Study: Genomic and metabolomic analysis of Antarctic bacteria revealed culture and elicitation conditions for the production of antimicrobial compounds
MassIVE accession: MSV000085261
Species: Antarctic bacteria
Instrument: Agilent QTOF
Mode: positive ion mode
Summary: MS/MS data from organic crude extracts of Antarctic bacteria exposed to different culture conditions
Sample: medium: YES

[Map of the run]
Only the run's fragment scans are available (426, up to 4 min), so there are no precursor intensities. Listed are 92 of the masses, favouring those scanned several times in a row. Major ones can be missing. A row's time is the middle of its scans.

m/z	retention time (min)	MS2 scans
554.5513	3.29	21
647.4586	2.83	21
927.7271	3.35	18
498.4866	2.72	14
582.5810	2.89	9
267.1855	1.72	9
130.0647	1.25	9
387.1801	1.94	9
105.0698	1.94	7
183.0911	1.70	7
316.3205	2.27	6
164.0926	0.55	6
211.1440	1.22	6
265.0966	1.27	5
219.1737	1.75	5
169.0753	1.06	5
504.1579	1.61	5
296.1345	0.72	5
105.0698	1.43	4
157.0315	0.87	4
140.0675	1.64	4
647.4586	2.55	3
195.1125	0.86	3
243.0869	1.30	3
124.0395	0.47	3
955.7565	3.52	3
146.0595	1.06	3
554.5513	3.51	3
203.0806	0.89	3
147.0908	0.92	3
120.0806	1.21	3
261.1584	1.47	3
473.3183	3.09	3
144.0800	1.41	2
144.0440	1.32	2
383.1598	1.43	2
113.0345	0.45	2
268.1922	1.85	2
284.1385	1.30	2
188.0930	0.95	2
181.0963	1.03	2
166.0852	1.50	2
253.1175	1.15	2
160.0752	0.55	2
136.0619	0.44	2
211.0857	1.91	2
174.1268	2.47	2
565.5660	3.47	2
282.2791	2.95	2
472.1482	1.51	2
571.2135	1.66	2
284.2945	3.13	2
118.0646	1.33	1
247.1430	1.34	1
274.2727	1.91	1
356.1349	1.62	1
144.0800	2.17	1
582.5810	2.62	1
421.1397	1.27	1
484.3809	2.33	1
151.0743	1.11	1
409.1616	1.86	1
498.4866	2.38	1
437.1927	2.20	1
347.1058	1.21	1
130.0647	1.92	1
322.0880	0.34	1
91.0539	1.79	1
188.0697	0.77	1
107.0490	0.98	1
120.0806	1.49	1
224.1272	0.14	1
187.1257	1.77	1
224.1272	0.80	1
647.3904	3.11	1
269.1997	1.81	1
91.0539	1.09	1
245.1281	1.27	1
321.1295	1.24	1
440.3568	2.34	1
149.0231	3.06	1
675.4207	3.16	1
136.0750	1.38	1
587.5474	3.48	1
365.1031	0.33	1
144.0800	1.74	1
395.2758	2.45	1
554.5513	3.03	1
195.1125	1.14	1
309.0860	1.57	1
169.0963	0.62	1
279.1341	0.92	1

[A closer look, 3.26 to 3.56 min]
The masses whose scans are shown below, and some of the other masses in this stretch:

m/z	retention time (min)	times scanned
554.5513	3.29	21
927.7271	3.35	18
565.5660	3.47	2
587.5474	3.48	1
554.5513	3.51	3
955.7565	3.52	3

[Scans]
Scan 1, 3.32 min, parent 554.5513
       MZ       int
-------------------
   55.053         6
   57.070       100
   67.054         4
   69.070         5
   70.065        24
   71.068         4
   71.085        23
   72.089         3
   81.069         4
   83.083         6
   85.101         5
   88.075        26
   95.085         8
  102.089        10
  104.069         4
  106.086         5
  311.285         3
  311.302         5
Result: Tentative composition C35H72NO3+.
Fragment ions: 55.053: C4H7+; 57.070: C4H9+; 69.070: C5H9+; 71.085: C5H11+; 85.101: C6H13+; 95.085: C7H11+

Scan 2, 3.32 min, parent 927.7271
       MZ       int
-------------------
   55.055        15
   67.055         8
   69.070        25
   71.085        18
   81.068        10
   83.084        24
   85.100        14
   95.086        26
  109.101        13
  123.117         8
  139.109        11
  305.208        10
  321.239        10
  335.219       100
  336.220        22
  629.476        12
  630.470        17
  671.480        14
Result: Tentative composition C55H100NaO9+.
Fragment ions: 55.055: C4H7+; 67.055: C5H7+; 69.070: C5H9+; 71.085: C5H11+; 83.084: C6H11+; 85.100: C6H13+; 95.086: C7H11+; 109.101: C8H13+; 123.117: C9H15+; 139.109: C7H16NaO+; 671.480: C39H68NaO7+

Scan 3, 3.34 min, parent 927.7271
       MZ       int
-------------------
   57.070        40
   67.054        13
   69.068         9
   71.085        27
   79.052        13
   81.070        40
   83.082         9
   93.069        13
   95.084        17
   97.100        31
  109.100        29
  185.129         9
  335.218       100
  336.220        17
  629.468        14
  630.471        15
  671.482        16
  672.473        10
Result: Tentative composition C55H100NaO9+.
Fragment ions: 57.070: C4H9+; 67.054: C5H7+; 69.068: C5H9+; 71.085: C5H11+; 81.070: C6H9+; 93.069: C7H9+; 97.100: C7H13+; 629.468: C37H66NaO6+; 671.482: C39H68NaO7+

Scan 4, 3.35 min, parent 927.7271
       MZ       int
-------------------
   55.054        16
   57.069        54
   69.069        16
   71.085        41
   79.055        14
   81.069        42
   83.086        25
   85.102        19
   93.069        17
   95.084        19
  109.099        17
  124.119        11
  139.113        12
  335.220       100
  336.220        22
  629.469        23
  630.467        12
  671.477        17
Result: Tentative composition C55H100NaO9+.
Fragment ions: 55.054: C4H7+; 57.069: C4H9+; 69.069: C5H9+; 71.085: C5H11+; 79.055: C6H7+; 83.086: C6H11+; 85.102: C6H13+; 93.069: C7H9+; 671.477: C39H68NaO7+

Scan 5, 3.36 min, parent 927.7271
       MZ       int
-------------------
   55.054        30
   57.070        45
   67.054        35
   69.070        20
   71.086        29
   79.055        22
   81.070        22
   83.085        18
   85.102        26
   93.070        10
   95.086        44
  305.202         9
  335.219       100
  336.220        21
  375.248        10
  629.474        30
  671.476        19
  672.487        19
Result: Tentative composition C55H100NaO9+.
Fragment ions: 55.054: C4H7+; 57.070: C4H9+; 67.054: C5H7+; 69.070: C5H9+; 71.086: C5H11+; 79.055: C6H7+; 81.070: C6H9+; 83.085: C6H11+; 85.102: C6H13+; 93.070: C7H9+; 95.086: C7H11+

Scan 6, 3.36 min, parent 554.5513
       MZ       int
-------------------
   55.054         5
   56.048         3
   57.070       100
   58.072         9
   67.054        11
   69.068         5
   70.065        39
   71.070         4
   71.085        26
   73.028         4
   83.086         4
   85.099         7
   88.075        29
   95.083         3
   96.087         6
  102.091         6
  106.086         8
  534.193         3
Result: Tentative composition C35H72NO3+.
Fragment ions: 55.054: C4H7+; 57.070: C4H9+; 67.054: C5H7+; 71.085: C5H11+; 83.086: C6H11+

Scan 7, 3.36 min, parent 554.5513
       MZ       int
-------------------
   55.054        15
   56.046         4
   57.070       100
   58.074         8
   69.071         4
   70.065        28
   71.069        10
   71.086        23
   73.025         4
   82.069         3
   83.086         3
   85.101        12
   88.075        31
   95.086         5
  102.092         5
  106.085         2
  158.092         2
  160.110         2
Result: Tentative composition C35H72NO3+.
Fragment ions: 55.054: C4H7+; 57.070: C4H9+; 71.086: C5H11+; 85.101: C6H13+; 95.086: C7H11+

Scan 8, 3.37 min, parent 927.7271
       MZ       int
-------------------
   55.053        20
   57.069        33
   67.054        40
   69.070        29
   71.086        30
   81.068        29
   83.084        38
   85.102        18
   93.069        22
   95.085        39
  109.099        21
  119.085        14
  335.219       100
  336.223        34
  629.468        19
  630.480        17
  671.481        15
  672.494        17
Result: Tentative composition C55H100NaO9+.
Fragment ions: 55.053: C4H7+; 57.069: C4H9+; 67.054: C5H7+; 69.070: C5H9+; 71.086: C5H11+; 83.084: C6H11+; 85.102: C6H13+; 93.069: C7H9+; 95.085: C7H11+; 119.085: C9H11+; 629.468: C37H66NaO6+; 671.481: C39H68NaO7+

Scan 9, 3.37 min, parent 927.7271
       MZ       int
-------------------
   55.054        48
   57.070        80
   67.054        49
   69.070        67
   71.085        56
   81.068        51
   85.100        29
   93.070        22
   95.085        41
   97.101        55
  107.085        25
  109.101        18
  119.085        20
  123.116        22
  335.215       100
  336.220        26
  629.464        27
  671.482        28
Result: Tentative composition C55H100NaO9+.
Fragment ions: 55.054: C4H7+; 57.070: C4H9+; 67.054: C5H7+; 69.070: C5H9+; 71.085: C5H11+; 85.100: C6H13+; 93.070: C7H9+; 95.085: C7H11+; 97.101: C7H13+; 107.085: C8H11+; 109.101: C8H13+; 119.085: C9H11+; 123.116: C9H15+; 335.215: C18H32NaO4+; 671.482: C39H68NaO7+

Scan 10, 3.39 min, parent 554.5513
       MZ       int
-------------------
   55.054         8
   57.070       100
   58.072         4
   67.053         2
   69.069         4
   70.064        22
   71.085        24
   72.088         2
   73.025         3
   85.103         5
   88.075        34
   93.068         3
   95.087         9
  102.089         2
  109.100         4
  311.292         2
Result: Tentative composition C35H72NO3+.
Fragment ions: 55.054: C4H7+; 57.070: C4H9+; 71.085: C5H11+; 95.087: C7H11+

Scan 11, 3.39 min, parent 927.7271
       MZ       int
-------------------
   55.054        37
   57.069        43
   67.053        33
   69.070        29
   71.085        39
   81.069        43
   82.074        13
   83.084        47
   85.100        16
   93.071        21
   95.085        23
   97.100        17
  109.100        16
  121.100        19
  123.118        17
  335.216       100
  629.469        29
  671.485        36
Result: Tentative composition C55H100NaO9+.
Fragment ions: 55.054: C4H7+; 57.069: C4H9+; 67.053: C5H7+; 69.070: C5H9+; 71.085: C5H11+; 81.069: C6H9+; 83.084: C6H11+; 85.100: C6H13+; 93.071: C7H9+; 95.085: C7H11+; 97.100: C7H13+; 335.216: C18H32NaO4+; 671.485: C39H68NaO7+

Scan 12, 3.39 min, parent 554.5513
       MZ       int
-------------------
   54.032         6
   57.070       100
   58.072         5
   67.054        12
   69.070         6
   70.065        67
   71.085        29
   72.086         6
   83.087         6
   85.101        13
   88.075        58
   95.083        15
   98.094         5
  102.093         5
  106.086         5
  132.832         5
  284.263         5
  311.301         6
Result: Tentative composition C35H72NO3+.
Fragment ions: 57.070: C4H9+; 67.054: C5H7+; 69.070: C5H9+; 71.085: C5H11+; 85.101: C6H13+

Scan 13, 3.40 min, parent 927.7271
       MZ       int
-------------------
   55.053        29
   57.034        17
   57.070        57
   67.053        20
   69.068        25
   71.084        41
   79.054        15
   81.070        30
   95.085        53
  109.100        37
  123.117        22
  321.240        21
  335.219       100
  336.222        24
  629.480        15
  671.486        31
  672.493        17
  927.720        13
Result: Tentative composition C55H100NaO9+.
Fragment ions: 55.053: C4H7+; 57.034: C3H5O+; 57.070: C4H9+; 71.084: C5H11+; 79.054: C6H7+; 81.070: C6H9+; 95.085: C7H11+; 109.100: C8H13+; 123.117: C9H15+; 629.480: C39H65O6+; 671.486: C39H68NaO7+; 927.720: precursor

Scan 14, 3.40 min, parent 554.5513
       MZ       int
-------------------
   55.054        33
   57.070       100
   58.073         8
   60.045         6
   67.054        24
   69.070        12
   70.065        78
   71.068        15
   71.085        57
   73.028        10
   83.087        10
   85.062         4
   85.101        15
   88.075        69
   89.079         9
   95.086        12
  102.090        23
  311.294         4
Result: Tentative composition C35H72NO3+.
Fragment ions: 55.054: C4H7+; 57.070: C4H9+; 67.054: C5H7+; 69.070: C5H9+; 71.085: C5H11+; 73.028: C3H5O2+; 85.101: C6H13+; 95.086: C7H11+; 311.294: C20H39O2+

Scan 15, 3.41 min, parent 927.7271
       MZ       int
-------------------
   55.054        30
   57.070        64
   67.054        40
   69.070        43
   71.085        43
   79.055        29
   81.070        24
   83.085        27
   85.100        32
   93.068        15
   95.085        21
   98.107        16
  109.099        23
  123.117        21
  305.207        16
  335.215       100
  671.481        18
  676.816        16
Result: Tentative composition C55H100NaO9+.
Fragment ions: 55.054: C4H7+; 57.070: C4H9+; 67.054: C5H7+; 69.070: C5H9+; 71.085: C5H11+; 79.055: C6H7+; 81.070: C6H9+; 83.085: C6H11+; 85.100: C6H13+; 95.085: C7H11+; 123.117: C9H15+; 305.207: C17H30NaO3+; 335.215: C18H32NaO4+; 671.481: C39H68NaO7+

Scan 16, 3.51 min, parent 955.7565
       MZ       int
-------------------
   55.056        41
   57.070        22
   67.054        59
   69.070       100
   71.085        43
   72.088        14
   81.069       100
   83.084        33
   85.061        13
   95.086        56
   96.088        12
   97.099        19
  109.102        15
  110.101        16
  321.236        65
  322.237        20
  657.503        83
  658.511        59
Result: Tentative composition C57H104NaO9+.
Fragment ions: 55.056: C4H7+; 57.070: C4H9+; 67.054: C5H7+; 69.070: C5H9+; 71.085: C5H11+; 81.069: C6H9+; 83.084: C6H11+; 95.086: C7H11+; 97.099: C7H13+; 109.102: C8H13+

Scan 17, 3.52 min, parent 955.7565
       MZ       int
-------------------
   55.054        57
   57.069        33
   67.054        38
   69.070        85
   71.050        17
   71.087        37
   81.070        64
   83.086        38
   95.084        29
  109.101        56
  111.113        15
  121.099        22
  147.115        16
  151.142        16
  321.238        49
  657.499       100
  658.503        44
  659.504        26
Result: Ion C57H104NaO9+, likely [M+Na]+ of C57H104O9; structure open. Likely class: Glycerolipids. This scan alone may not settle the call.
Fragment ions: 55.054: C4H7+; 57.069: C4H9+; 67.054: C5H7+; 69.070: C5H9+; 71.050: C4H7O+; 81.070: C6H9+; 83.086: C6H11+; 109.101: C8H13+; 657.499: C39H70NaO6+

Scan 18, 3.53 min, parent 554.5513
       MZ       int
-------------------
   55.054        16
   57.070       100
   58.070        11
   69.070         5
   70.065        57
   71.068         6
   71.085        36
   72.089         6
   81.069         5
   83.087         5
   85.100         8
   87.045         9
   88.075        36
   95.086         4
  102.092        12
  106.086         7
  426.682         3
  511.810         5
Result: Tentative composition C35H72NO3+.
Fragment ions: 55.054: C4H7+; 57.070: C4H9+; 69.070: C5H9+; 71.085: C5H11+; 81.069: C6H9+; 85.100: C6H13+; 87.045: C4H7O2+

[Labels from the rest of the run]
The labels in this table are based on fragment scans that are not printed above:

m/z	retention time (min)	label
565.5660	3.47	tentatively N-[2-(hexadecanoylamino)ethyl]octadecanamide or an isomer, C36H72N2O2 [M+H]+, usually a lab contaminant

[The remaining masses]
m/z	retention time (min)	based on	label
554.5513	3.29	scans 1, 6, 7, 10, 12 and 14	tentatively C35H72NO3+
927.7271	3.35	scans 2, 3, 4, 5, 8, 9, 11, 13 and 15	tentatively C55H100NaO9+
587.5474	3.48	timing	probably [M+Na]+ of the molecule that gives 565.5660 (tentatively N-[2-(hexadecanoylamino)ethyl]octadecanamide or an isomer), usually a lab contaminant
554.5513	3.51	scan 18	tentatively C35H72NO3+
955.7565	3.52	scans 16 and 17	probably C57H104O9 [M+Na]+

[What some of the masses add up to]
- At 3.47 min, 2 masses probably come from one molecule, tentatively N-[2-(hexadecanoylamino)ethyl]octadecanamide or an isomer (C36H72N2O2), usually a lab contaminant: 565.5660 [M+H]+ and 587.5474 [M+Na]+.